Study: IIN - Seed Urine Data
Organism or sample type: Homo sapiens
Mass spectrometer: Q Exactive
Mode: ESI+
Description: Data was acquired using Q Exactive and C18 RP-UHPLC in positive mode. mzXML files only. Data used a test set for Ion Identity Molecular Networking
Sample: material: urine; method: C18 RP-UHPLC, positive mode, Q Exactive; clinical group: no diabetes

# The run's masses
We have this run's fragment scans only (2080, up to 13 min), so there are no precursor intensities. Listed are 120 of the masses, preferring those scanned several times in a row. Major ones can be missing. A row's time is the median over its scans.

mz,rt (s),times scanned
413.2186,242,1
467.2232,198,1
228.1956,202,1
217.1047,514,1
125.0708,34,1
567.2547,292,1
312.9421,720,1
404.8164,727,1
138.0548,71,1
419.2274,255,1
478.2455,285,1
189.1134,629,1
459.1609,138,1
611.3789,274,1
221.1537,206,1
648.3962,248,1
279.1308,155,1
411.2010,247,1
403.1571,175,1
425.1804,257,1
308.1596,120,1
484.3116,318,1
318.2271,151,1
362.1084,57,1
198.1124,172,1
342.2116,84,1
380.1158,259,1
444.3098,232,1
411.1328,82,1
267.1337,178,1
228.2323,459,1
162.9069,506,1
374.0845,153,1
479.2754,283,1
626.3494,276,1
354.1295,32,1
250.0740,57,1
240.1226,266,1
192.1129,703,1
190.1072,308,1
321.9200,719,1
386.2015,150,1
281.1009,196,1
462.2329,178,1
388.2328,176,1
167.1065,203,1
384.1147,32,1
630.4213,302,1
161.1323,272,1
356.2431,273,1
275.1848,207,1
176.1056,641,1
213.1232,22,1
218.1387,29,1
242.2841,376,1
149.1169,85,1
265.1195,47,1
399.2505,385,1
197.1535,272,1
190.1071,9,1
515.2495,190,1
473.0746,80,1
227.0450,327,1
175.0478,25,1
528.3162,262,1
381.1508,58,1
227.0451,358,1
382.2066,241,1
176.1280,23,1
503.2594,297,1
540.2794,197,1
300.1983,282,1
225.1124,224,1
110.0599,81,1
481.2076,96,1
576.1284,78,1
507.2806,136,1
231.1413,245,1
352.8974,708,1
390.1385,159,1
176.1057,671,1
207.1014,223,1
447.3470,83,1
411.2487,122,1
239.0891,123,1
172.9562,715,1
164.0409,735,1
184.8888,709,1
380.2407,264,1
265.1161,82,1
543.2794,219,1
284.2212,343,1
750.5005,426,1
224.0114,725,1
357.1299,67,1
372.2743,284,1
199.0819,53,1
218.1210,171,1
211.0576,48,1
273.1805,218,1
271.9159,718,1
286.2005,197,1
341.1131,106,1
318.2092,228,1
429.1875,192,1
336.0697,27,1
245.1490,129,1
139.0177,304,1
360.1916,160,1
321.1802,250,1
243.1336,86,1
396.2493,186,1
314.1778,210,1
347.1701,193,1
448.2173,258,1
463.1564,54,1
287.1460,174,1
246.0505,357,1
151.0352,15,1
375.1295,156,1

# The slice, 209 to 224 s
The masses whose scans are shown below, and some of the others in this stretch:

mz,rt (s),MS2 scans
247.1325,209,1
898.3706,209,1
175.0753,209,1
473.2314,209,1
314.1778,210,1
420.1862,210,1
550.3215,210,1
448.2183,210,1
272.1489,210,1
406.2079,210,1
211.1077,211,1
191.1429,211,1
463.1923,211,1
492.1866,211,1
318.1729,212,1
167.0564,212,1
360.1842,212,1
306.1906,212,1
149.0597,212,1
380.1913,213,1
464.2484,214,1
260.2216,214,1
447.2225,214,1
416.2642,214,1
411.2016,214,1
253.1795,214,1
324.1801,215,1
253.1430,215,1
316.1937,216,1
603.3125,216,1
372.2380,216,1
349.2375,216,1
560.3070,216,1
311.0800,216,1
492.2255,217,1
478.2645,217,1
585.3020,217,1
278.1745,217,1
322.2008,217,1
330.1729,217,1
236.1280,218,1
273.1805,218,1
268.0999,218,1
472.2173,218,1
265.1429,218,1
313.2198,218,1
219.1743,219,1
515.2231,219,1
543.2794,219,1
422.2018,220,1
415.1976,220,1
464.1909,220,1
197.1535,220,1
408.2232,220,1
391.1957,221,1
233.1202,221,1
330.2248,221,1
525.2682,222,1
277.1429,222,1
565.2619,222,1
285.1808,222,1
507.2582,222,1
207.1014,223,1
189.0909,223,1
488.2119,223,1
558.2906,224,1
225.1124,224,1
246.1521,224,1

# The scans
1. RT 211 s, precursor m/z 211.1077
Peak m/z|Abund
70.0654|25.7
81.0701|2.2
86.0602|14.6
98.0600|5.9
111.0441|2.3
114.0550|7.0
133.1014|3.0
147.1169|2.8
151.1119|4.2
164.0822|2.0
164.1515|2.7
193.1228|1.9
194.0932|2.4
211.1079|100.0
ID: [M+H]+ of C10H14N2O3; a weak lead is Cyclic-Pro-hyp, O=C1C2CC(O)CN2C(=O)C2CCCN12 or something close to it. (p = 0.57). Likely class: Carboxylic acids and derivatives.
Peak formulas, by exact mass: 70.0654 = C4H8N+ loss of C6H7NO3 | 81.0701 = C6H9+ loss of C4H6N2O3 | 86.0602 = C4H8NO+ loss of C6H7NO2 | 98.0600 = C5H8NO+ loss of C5H7NO2 | 111.0441 = C6H7O2+ loss of C4H8N2O | 114.0550 = C5H8NO2+ loss of C5H7NO | 211.1079 = precursor

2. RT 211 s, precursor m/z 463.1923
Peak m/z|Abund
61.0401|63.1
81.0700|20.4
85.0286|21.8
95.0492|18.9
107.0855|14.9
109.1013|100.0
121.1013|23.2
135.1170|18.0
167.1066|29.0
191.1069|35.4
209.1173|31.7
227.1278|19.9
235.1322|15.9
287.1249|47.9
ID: Tentative formulas, best first: C19H31N2O11+ 0.66; C20H35N2O6S2+ 0.08. Top candidate: [M+H]+ of C19H30N2O11. Assuming C19H31N2O11+: assigned ions: 287.1249 C12H19N2O6+, 235.1322 C14H19O3+, 227.1278 C12H19O4+, 209.1173 C12H17O3+, 191.1069 C12H15O2+, 167.1066 C10H15O2+, 135.1170 C10H15+, 121.1013 C9H13+, 109.1013 C8H13+, 107.0855 C8H11+, 95.0492 C6H7O+, 85.0286 C4H5O2+, 81.0700 C6H9+.

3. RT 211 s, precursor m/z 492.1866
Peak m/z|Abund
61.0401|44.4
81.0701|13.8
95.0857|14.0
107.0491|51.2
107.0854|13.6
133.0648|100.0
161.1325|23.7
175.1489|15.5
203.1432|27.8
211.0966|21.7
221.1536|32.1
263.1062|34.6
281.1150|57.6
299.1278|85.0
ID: [M+NH4]+ of C24H26O10; a weak lead is Enterolactone 3''-glucuronide, O=C1OCC(Cc2cccc(OC3OC(C(=O)O)C(O)C(O)C3O)c2)C1Cc1cccc(O)c1 or something close to it. (p = 0.50). Likely class: Lignan glycosides.
Ranked candidates for C24H26O10 [M+NH4]+: Enterolactone 3''-glucuronide, O=C1OCC(Cc2cccc(OC3OC(C(=O)O)C(O)C(O)C3O)c2)C1Cc1cccc(O)c1, p=7% | Enterolactone 3'-glucuronide, O=C1OCC(Cc2cccc(O)c2)C1Cc1cccc(OC2OC(C(=O)O)C(O)C(O)C2O)c1, p=7% | something else, p=86%
Peak formulas, by exact mass: 81.0701 = C6H9+ | 95.0857 = C7H11+ | 107.0491 = C7H7O+ | 107.0854 = C8H11+ | 133.0648 = C9H9O+ | 161.1325 = C12H17+ | 175.1489 = C13H19+ | 203.1432 = C14H19O+ | 211.0966 = C11H15O4+ | 221.1536 = C14H21O2+ | 263.1062 = C18H15O2+ | 299.1278 = C18H19O4+ loss of C6H11NO6

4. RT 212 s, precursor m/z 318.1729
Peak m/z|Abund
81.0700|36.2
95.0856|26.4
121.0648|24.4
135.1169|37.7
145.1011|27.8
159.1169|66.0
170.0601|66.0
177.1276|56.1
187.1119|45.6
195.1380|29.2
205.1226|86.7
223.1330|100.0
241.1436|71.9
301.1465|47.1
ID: Precursor ion composition C15H28NO4S+; no structure assigned.
Peak formulas, by exact mass: 81.0700 = C6H9+ | 95.0856 = C7H11+ | 121.0648 = C8H9O+ | 135.1169 = C10H15+ loss of C5H13NO4S | 145.1011 = C11H13+ | 159.1169 = C12H15+ | 177.1276 = C12H17O+ | 187.1119 = C13H15O+ | 195.1380 = C12H19O2+ loss of C3H9NO2S | 205.1226 = C13H17O2+ | 223.1330 = C13H19O3+ | 241.1436 = C13H21O4+ loss of C2H7NS | 301.1465 = C15H25O4S+ loss of NH3

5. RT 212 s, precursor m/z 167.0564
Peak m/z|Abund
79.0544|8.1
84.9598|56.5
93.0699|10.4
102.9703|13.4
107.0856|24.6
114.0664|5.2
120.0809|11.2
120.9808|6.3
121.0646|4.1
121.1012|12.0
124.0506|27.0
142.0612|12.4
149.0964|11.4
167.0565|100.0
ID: Likely formula C6H6N4O2 ([M+H]+, ion C6H7N4O2+). Much of the strong signal is not assigned to this ion.

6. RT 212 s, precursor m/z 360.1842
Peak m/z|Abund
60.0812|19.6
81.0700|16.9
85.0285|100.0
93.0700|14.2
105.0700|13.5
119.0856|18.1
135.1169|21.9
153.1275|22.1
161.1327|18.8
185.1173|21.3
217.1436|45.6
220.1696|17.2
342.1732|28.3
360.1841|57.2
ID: Tentative formulas, best first: C17H30NO5S+ 0.80. Assuming C17H30NO5S+: fragments: 342.1732 C17H28NO4S+, 220.1696 C14H22NO+, 217.1436 C11H21O4+, 185.1173 C10H17O3+, 161.1327 C12H17+, 153.1275 C10H17O+, 135.1169 C10H15+, 119.0856 C9H11+, 105.0700 C8H9+, 93.0700 C7H9+, 85.0285 C4H5O2+, 81.0700 C6H9+, 60.0812 C3H10N+. Precursor loses H2O to 342.1732.

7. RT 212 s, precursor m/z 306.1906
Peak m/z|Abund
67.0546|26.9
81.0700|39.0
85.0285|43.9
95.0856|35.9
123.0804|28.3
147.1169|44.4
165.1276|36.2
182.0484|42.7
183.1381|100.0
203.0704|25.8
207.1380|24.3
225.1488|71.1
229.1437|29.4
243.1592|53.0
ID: Ion formula C14H28NO6+; adduct and structure open. (p = 1.00).
Peak formulas, by exact mass: 67.0546 = C5H7+ | 81.0700 = C6H9+ | 85.0285 = C4H5O2+ | 95.0856 = C7H11+ | 123.0804 = C8H11O+ | 147.1169 = C11H15+ | 165.1276 = C11H17O+ | 183.1381 = C11H19O2+ loss of C3H9NO4 | 207.1380 = C13H19O2+ | 225.1488 = C13H21O3+ | 229.1437 = C12H21O4+ loss of C2H7NO2 | 243.1592 = C13H23O4+ loss of CH5NO2

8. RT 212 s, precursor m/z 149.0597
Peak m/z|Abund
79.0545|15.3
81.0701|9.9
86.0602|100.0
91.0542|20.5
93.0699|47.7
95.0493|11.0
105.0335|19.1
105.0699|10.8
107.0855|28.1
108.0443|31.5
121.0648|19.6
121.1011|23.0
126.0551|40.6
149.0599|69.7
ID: Ion formula C9H9O2+; adduct and structure open.

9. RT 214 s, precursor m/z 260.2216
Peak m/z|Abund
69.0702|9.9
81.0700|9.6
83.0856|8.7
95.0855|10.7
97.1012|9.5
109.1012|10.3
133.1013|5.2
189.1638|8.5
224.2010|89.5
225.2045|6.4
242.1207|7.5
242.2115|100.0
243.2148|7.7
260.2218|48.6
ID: Likely formula C14H29NO3 ([M+H]+, ion C14H30NO3+). (p = 0.98). Likely class: Fatty Acyls.
Peak formulas, by exact mass: 69.0702 = C5H9+ loss of C9H21NO3 | 81.0700 = C6H9+ | 83.0856 = C6H11+ loss of C8H19NO3 | 95.0855 = C7H11+ | 97.1012 = C7H13+ loss of C7H17NO3 | 109.1012 = C8H13+ | 133.1013 = C10H13+ | 189.1638 = C14H21+ | 224.2010 = C14H26NO+ loss of 2 H2O | 242.2115 = C14H28NO2+ loss of H2O | 260.2218 = precursor

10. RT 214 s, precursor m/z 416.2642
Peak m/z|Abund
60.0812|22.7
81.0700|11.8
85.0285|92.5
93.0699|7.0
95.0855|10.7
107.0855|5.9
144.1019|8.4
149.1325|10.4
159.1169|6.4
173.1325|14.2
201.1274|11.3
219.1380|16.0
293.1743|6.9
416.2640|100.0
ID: Likely formula C21H37NO7 ([M+H]+, ion C21H38NO7+). (p = 0.98). Likely class: Fatty Acyls.
Peak formulas, by exact mass: 60.0812 = C3H10N+ | 81.0700 = C6H9+ | 85.0285 = C4H5O2+ | 93.0699 = C7H9+ | 95.0855 = C7H11+ | 107.0855 = C8H11+ | 144.1019 = C7H14NO2+ | 149.1325 = C11H17+ | 159.1169 = C12H15+ | 173.1325 = C13H17+ | 201.1274 = C14H17O+ | 219.1380 = C14H19O2+ | 416.2640 = precursor

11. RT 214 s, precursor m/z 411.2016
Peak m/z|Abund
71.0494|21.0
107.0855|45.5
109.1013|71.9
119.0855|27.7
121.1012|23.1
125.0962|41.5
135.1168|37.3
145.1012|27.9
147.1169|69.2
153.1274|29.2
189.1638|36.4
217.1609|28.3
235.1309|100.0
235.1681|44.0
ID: Ion formula probably C21H31O8+. (p = 0.56).
Peak formulas, by exact mass: 71.0494 = C4H7O+ | 107.0855 = C8H11+ | 109.1013 = C8H13+ | 119.0855 = C9H11+ | 121.1012 = C9H13+ | 125.0962 = C8H13O+ | 135.1168 = C10H15+ | 145.1012 = C11H13+ | 147.1169 = C11H15+ | 153.1274 = C10H17O+ | 189.1638 = C14H21+

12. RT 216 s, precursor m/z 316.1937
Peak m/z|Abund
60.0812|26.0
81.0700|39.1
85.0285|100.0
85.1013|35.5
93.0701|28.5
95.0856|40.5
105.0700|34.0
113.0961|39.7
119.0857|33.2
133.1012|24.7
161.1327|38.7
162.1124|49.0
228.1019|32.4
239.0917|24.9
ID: Ion formula probably C16H30NO3S+. (p = 0.63).
Peak formulas, by exact mass: 81.0700 = C6H9+ | 85.0285 = C4H5O2+ | 85.1013 = C6H13+ | 93.0701 = C7H9+ | 95.0856 = C7H11+ | 105.0700 = C8H9+ | 113.0961 = C7H13O+ | 119.0857 = C9H11+ | 133.1012 = C10H13+ | 161.1327 = C12H17+ | 162.1124 = C7H16NO3+ loss of C9H14S

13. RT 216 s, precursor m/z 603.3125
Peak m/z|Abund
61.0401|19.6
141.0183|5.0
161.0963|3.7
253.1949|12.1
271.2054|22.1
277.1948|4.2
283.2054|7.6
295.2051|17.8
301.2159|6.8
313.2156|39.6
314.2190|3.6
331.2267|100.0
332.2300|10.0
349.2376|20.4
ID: Tentative formulas, best first: C28H47N2O12+ 0.23.

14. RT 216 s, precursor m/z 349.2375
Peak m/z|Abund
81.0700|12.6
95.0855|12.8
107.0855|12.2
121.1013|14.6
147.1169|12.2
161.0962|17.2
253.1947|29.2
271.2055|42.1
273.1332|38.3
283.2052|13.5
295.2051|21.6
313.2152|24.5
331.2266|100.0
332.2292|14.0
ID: Tentatively Alfadolone, CC12CC(=O)C3C(CCC4CC(O)CCC43C)C1CCC2C(=O)CO (C21H32O4, [M+H]+). (p = 0.52). Likely class: Steroids and steroid derivatives.
Ranked candidates for C21H32O4 [M+H]+: Alfadolone, CC12CC(=O)C3C(CCC4CC(O)CCC43C)C1CCC2C(=O)CO, p=52% | CC(=O)C1(O)CCC2C3CCC4CC(O)CCC4(C)C3C(=O)CC21C, p=19% | CC12CCC3C(CCC4=CC(=O)CC(O)C43C)C1CCC2C(O)CO, p=5% | CC(=O)C1CCC2C3CCC4CC(O)C(O)CC4(C)C3C(=O)CC12C, p=3% | something else, p=21%
Peak formulas, by exact mass: 81.0700 = C6H9+ | 95.0855 = C7H11+ | 107.0855 = C8H11+ | 121.1013 = C9H13+ | 147.1169 = C11H15+ | 161.0962 = C11H13O+ loss of C10H20O3 | 253.1947 = C19H25+ | 271.2055 = C19H27O+ loss of C2H6O3 | 283.2052 = C20H27O+ | 295.2051 = C21H27O+ loss of 3 H2O | 313.2152 = C21H29O2+ loss of 2 H2O | 331.2266 = C21H31O3+ loss of H2O

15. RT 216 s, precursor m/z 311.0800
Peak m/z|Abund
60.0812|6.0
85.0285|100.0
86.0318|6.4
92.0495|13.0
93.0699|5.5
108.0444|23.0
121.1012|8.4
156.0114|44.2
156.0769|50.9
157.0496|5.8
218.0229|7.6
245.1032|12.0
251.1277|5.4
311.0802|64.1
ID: Tentatively Sulfadimethoxine, COc1cc(NS(=O)(=O)c2ccc(N)cc2)nc(OC)n1 (C12H14N4O4S, [M+H]+). (p = 0.59). Likely class: Benzene and substituted derivatives.
Ranked candidates for C12H14N4O4S [M+H]+: Sulfadimethoxine, COc1cc(NS(=O)(=O)c2ccc(N)cc2)nc(OC)n1, p=59% | sulphamoprine, COc1cc(OC)nc(NS(=O)(=O)c2ccc(N)cc2)n1, p=15% | Sulfadoxine, COc1ncnc(NS(=O)(=O)c2ccc(N)cc2)c1OC, p=10% | something else, p=16%
Peak formulas, by exact mass: 60.0812 = C3H10N+ | 85.0285 = C4H5O2+ | 92.0495 = C6H6N+ | 93.0699 = C7H9+ | 108.0444 = C6H6NO+ | 121.1012 = C9H13+ loss of C3H2N4O4S | 156.0114 = C6H6NO2S+ loss of C6H9N3O2 | 156.0769 = C6H10N3O2+ loss of C6H5NO2S | 157.0496 = C7H9O4+ loss of C5H6N4S | 218.0229 = C6H8N3O4S+ loss of C6H7N | 245.1032 = C12H13N4O2+ loss of H2O2S | 311.0802 = precursor

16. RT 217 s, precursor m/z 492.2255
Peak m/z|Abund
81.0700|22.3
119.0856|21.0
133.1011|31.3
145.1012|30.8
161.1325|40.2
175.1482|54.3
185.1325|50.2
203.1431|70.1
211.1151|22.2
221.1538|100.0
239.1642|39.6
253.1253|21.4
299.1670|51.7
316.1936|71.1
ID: Tentative formulas, best first: C22H38NO9S+ 0.45. Precursor loses C6H8O6 to 316.1936. Low-mass fragments fit 161.1325 C12H17+, 145.1012 C11H13+, 133.1011 C10H13+, 119.0856 C9H11+, 81.0700 C6H9+.

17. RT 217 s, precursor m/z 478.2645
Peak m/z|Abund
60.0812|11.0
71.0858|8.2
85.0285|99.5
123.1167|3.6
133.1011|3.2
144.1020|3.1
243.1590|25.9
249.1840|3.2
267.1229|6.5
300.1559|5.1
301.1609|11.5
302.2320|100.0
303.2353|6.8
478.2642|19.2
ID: Ion formula probably C22H40NO10+. This scan alone may not settle the call. (p = 0.76).
Peak formulas, by exact mass: 71.0858 = C5H11+ | 85.0285 = C4H5O2+ | 243.1590 = C13H23O4+ | 302.2320 = C16H32NO4+ loss of C6H8O6 | 478.2642 = precursor

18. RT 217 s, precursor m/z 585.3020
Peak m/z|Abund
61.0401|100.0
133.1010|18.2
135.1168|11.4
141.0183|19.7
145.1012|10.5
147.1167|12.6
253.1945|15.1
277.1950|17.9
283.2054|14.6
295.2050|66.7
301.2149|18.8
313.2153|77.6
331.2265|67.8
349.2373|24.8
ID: Tentative formulas, best first: C28H45N2O11+ 0.10. Low-mass fragments fit 147.1167 C11H15+, 145.1012 C11H13+, 141.0183 C6H5O4+, 135.1168 C10H15+, 133.1010 C10H13+.

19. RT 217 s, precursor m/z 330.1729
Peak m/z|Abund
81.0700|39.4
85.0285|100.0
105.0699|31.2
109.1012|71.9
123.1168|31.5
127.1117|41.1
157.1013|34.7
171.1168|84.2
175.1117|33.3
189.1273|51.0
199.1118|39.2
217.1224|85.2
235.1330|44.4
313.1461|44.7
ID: Ion formula probably C16H28NO4S+. This scan alone may not settle the call. (p = 0.77).
Peak formulas, by exact mass: 81.0700 = C6H9+ | 85.0285 = C4H5O2+ | 105.0699 = C8H9+ | 109.1012 = C8H13+ | 123.1168 = C9H15+ | 127.1117 = C8H15O+ | 157.1013 = C12H13+ | 171.1168 = C13H15+ | 175.1117 = C12H15O+ | 189.1273 = C13H17O+ | 199.1118 = C14H15O+ | 217.1224 = C14H17O2+ | 235.1330 = C14H19O3+ | 313.1461 = C16H25O4S+ loss of NH3

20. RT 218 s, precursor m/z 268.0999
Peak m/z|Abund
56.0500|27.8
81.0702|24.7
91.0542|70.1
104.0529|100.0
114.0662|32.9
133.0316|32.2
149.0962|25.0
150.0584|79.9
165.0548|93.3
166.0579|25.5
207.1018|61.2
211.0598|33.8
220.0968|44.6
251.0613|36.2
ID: Likely formula C13H17NO3S ([M+H]+, ion C13H18NO3S+). (p = 0.91). Likely class: Carboxylic acids and derivatives. This scan alone may not settle the call.
Ranked candidates for C13H17NO3S [M+H]+: N-phenylacetyl-methionine, CSCCC(NC(=O)Cc1ccccc1)C(=O)O, p=12% | something else, p=88%
Peak formulas, by exact mass: 56.0500 = C3H6N+ | 81.0702 = C6H9+ loss of C7H9NO3S | 91.0542 = C7H7+ loss of C6H11NO3S | 104.0529 = C4H10NS+ loss of C9H8O3 | 133.0316 = C5H9O2S+ loss of C8H9NO | 149.0962 = C10H13O+ loss of C3H5NO2S | 150.0584 = C5H12NO2S+ loss of C8H6O | 165.0548 = C9H9O3+ loss of C4H9NS | 207.1018 = C12H15O3+ loss of CH3NS | 220.0968 = C12H14NO3+ loss of CH4S

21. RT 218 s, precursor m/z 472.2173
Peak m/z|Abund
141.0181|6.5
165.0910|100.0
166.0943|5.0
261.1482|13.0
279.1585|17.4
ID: Likely alpha-CEHC glucuronide, Cc1c(C)c2c(c(C)c1OC1OC(C(=O)O)C(O)C(O)C1O)CCC(C)(CCC(=O)O)O2 or a close isomer (C22H30O10, [M+NH4]+). (p = 0.86). Likely class: Organooxygen compounds.
Ranked candidates for C22H30O10 [M+NH4]+: alpha-CEHC glucuronide, Cc1c(C)c2c(c(C)c1OC1OC(C(=O)O)C(O)C(O)C1O)CCC(C)(CCC(=O)O)O2, p=36% | something else, p=64%
Peak formulas, by exact mass: 141.0181 = C6H5O4+ | 165.0910 = C10H13O2+ | 261.1482 = C16H21O3+ | 279.1585 = C16H23O4+ loss of C6H11NO6

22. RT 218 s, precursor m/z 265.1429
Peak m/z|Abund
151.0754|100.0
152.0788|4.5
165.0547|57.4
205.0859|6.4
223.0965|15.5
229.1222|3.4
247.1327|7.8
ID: Tentative: Gamma-CEHC (C15H20O4, [M+H]+), C(CC(=O)O)C1(C)CCc2cc(O)c(C)c(C)c2O1, or a close isomer. Compound class: Organoheterocyclic compounds / Benzopyrans.
Peak formulas, by exact mass: 151.0754 = C9H11O2+ loss of C6H10O2 | 229.1222 = C15H17O2+ loss of 2 H2O | 247.1327 = C15H19O3+ loss of H2O

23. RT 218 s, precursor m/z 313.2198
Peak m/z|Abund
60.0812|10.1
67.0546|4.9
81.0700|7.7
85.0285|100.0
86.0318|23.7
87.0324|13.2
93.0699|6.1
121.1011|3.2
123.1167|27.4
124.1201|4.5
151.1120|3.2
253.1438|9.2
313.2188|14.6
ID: Tentatively the lipid CAR 10:2 (C17H29NO4, [M+H]+). The selected precursor is its M+1 isotope peak. (p = 0.64)

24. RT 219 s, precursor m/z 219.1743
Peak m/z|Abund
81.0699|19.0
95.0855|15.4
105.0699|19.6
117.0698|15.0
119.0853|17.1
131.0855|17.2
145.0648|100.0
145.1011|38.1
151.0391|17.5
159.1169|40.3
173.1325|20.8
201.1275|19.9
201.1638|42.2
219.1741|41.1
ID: Ion formula C15H23O+; adduct and structure open. (p = 1.00).
Peak formulas, by exact mass: 81.0699 = C6H9+ loss of C9H14O | 95.0855 = C7H11+ loss of C8H12O | 105.0699 = C8H9+ loss of C7H14O | 117.0698 = C9H9+ loss of C6H14O | 119.0853 = C9H11+ loss of C6H12O | 131.0855 = C10H11+ loss of C5H12O | 145.1011 = C11H13+ loss of C4H10O | 159.1169 = C12H15+ loss of C3H8O | 173.1325 = C13H17+ loss of C2H6O | 201.1638 = C15H21+ loss of H2O | 219.1741 = precursor

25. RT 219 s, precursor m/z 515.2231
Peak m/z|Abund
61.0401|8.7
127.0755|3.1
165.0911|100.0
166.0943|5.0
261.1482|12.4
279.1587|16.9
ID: Tentative formulas, best first: C23H35N2O11+ 0.46.

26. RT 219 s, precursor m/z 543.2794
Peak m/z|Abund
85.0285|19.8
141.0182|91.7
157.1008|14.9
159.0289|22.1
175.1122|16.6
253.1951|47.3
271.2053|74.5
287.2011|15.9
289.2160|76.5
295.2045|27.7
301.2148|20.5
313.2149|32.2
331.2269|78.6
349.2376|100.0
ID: Likely formula C27H42O11 ([M+H]+, ion C27H43O11+). (p = 0.90). Likely class: Steroids and steroid derivatives.
Ranked candidates for C27H42O11 [M+H]+: CC12CCC(OC3OC(C(=O)O)C(O)C(O)C3O)CC1CCC1C2C(=O)CC2(C)C1CCC2(O)C(O)CO, p=16% | Cortolone-3-glucuronide, CC12CC(OC3OC(C(=O)O)C(O)C(O)C3O)CCC1CCC1C2C(=O)CC2(C)C1CCC2(O)C(O)CO, p=7% | CC12CCC(O)CC1CCC1C2C(O)CC2(C)C1CCC2(O)C(=O)COC1OC(C(=O)O)C(O)C(O)C1O, p=4% | something else, p=73%
Peak formulas, by exact mass: 85.0285 = C4H5O2+ | 141.0182 = C6H5O4+ | 157.1008 = C12H13+ | 159.0289 = C6H7O5+ | 175.1122 = C12H15O+ | 253.1951 = C19H25+ | 271.2053 = C19H27O+ | 287.2011 = C19H27O2+ | 289.2160 = C19H29O2+ | 295.2045 = C21H27O+ | 301.2148 = C20H29O2+ | 313.2149 = C21H29O2+ | 331.2269 = C21H31O3+ | 349.2376 = C21H33O4+ loss of C6H10O7

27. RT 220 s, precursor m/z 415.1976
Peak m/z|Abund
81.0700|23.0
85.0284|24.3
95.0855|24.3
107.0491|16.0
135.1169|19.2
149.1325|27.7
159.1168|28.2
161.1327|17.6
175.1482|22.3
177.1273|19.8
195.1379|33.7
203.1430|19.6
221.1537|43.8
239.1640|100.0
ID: Tentative formulas, best first: C21H27N4O5+ 0.24. Low-mass fragments fit 161.1327 C12H17+, 159.1168 C12H15+, 149.1325 C11H17+, 135.1169 C10H15+, 107.0491 C7H7O+, 95.0855 C7H11+, 85.0284 C4H5O2+, 81.0700 C6H9+.

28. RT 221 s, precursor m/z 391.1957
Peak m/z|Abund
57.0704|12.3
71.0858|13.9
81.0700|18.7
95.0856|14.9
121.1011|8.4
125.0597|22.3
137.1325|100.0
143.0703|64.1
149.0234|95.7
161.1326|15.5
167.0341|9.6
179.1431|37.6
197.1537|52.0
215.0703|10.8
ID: Likely formula C18H30O9 ([M+H]+, ion C18H31O9+). (p = 0.97).
Peak formulas, by exact mass: 57.0704 = C4H9+ | 71.0858 = C5H11+ | 81.0700 = C6H9+ | 95.0856 = C7H11+ | 121.1011 = C9H13+ | 125.0597 = C7H9O2+ | 137.1325 = C10H17+ | 143.0703 = C7H11O3+ | 149.0234 = C8H5O3+ | 161.1326 = C12H17+ | 167.0341 = C8H7O4+ | 179.1431 = C12H19O+ | 197.1537 = C12H21O2+ loss of C6H10O7 | 215.0703 = C13H11O3+

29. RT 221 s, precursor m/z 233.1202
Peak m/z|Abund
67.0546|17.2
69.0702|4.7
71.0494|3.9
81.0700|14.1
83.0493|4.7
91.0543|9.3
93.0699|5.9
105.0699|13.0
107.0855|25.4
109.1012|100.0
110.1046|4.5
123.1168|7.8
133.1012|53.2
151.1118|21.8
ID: Tentative formulas, best first: C11H21O3S+ 0.83. Assuming C11H21O3S+: assigned product ions: 151.1118 C10H15O+, 133.1012 C10H13+, 123.1168 C9H15+, 109.1012 C8H13+, 107.0855 C8H11+, 105.0699 C8H9+, 93.0699 C7H9+, 91.0543 C7H7+, 83.0493 C5H7O+, 81.0700 C6H9+, 69.0702 C5H9+, 67.0546 C5H7+.

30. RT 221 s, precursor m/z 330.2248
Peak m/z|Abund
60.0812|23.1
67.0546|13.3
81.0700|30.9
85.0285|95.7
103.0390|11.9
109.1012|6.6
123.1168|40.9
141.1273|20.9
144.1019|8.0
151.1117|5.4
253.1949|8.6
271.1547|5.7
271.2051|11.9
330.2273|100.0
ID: Low-mass fragments fit 123.1168 C9H15+, 109.1012 C8H13+, 103.0390 C4H7O3+, 85.0285 C4H5O2+, 81.0700 C6H9+, 67.0546 C5H7+, 60.0812 C3H10N+. Possible markers: 85.0285 (the acylcarnitine marker).

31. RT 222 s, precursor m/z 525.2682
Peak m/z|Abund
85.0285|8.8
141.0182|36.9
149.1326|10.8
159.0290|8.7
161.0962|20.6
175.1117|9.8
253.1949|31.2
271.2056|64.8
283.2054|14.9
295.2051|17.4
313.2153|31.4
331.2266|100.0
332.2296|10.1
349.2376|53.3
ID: Comes out with scan 26, and the two masses fit one molecule, C27H42O11, as [M+H]+ there and [M+H-H2O]+ here. From this scan alone: [M+H]+ of C27H40O10; a weak lead is CC12CC(=O)C3C(CCC4CC(O)CCC43C)C1CCC2C(=O)COC1OC(C(=O)O)C(O)C(O)C1O or something close to it. (p = 0.50). Likely class: Steroids and steroid derivatives.
Ranked candidates for C27H40O10 [M+H]+: CC12CC(=O)C3C(CCC4CC(O)CCC43C)C1CCC2C(=O)COC1OC(C(=O)O)C(O)C(O)C1O, p=28% | something else, p=72%
Peak formulas, by exact mass: 85.0285 = C4H5O2+ | 141.0182 = C6H5O4+ | 149.1326 = C11H17+ | 159.0290 = C6H7O5+ | 161.0962 = C11H13O+ | 175.1117 = C12H15O+ | 253.1949 = C19H25+ | 271.2056 = C19H27O+ | 283.2054 = C20H27O+ | 295.2051 = C21H27O+ | 313.2153 = C21H29O2+ | 331.2266 = C21H31O3+ loss of C6H10O7 | 349.2376 = C21H33O4+ loss of C6H8O6

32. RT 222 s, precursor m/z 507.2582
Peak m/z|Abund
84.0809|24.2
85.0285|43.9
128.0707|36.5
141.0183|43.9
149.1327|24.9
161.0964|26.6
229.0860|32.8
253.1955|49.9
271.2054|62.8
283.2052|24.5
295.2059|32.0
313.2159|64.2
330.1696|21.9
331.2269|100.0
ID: Precursor loses C6H8O6 to 331.2269. Low-mass fragments fit 149.1327 C11H17+, 141.0183 C6H5O4+, 128.0707 C6H10NO2+, 85.0285 C4H5O2+, 84.0809 C5H10N+. Possible markers: 84.0809 (lysine or pipecolate immonium).

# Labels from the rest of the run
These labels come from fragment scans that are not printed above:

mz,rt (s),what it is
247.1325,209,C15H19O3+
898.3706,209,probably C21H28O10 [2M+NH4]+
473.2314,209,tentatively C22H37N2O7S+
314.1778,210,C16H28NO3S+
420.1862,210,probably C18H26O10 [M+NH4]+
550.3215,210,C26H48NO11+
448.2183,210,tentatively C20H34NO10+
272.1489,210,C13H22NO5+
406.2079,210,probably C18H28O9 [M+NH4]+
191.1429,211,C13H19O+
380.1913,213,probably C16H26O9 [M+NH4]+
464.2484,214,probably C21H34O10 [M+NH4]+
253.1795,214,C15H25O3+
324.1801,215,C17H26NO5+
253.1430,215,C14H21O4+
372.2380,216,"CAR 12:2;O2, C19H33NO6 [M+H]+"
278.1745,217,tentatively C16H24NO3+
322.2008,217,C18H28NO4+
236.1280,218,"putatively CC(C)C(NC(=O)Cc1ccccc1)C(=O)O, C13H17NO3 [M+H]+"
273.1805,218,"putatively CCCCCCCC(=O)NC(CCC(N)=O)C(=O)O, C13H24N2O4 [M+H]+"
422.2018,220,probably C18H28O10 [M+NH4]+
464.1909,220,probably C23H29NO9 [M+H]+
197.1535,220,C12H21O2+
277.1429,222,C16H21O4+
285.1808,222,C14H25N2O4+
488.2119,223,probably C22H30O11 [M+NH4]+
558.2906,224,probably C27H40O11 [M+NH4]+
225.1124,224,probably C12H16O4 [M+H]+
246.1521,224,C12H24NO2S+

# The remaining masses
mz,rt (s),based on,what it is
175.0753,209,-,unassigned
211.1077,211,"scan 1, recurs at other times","tentatively Cyclic-Pro-hyp or an isomer, C10H14N2O3 [M+H]+ (perhaps background, or a peak's tail)"
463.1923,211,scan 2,unassigned
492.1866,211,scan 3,"tentatively Enterolactone 3''-glucuronide or an isomer, C24H26O10 [M+NH4]+"
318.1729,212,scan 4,C15H28NO4S+
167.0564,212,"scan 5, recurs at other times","probably C6H6N4O2 [M+H]+ (the spectrum may be mixed) (perhaps background, or a peak's tail)"
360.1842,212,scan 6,unassigned
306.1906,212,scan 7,C14H28NO6+
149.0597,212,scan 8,probably C9H9O2+
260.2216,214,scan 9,probably C14H29NO3 [M+H]+
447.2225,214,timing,probably [M+H]+ of the molecule that gives 464.2484 (C21H34O10)
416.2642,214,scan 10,probably C21H37NO7 [M+H]+
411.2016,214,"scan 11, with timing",probably [M+H-2H2O]+ of the molecule that gives 464.2484 (C21H34O10)
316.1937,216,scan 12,tentatively C16H30NO3S+
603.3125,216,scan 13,unassigned
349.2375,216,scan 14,"tentatively Alfadolone, C21H32O4 [M+H]+"
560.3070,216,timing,probably [M+NH4]+ of the molecule that gives 543.2794 (C27H42O11)
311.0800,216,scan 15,"tentatively Sulfadimethoxine, C12H14N4O4S [M+H]+, often an added standard"
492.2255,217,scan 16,unassigned
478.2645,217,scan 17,tentatively C22H40NO10+
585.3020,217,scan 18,unassigned
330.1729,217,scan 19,tentatively C16H28NO4S+
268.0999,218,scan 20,probably C13H17NO3S [M+H]+
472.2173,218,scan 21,"likely alpha-CEHC glucuronide or an isomer, C22H30O10 [M+NH4]+"
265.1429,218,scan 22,"tentatively Gamma-CEHC or an isomer, C15H20O4 [M+H]+"
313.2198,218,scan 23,perhaps an isotope peak of C17H30NO4+
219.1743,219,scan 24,C15H23O+
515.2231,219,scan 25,unassigned
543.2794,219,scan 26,probably C27H42O11 [M+H]+
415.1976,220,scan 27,unassigned
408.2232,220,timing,probably [M+NH4]+ of the molecule that gives 391.1957 (C18H30O9)
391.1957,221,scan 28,probably C18H30O9 [M+H]+
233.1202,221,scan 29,unassigned
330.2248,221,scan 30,unassigned
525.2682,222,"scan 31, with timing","tentatively CC12CC(=O)C3C(CCC4CC(O)CCC43C)C1CCC2C(=O)COC1OC(C(=O)O)C(O)C(O)C1O or an isomer, C27H40O10 [M+H]+, though it may just be [M+H-H2O]+ of the molecule that gives 543.2794 (C27H42O11)"
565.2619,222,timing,probably [M+Na]+ of the molecule that gives 543.2794 (C27H42O11)
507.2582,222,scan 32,unassigned
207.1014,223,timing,probably [M+H-H2O]+ of the molecule that gives 225.1124 (C12H16O4)
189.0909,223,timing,probably [M+H-2H2O]+ of the molecule that gives 225.1124 (C12H16O4)

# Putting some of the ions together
- At 214 s, 3 masses probably come from one molecule, C21H34O10: 464.2484 [M+NH4]+, 447.2225 [M+H]+ and 411.2016 [M+H-2H2O]+.
- At 219 s, 3 masses probably come from one molecule, C27H42O11: 543.2794 [M+H]+, 565.2619 [M+Na]+ and 560.3070 [M+NH4]+.
- At 221 s, 2 masses probably come from one molecule, C18H30O9: 391.1957 [M+H]+ and 408.2232 [M+NH4]+.
- At 224 s, 3 masses probably come from one molecule, C12H16O4: 225.1124 [M+H]+, 207.1014 [M+H-H2O]+ and 189.0909 [M+H-2H2O]+.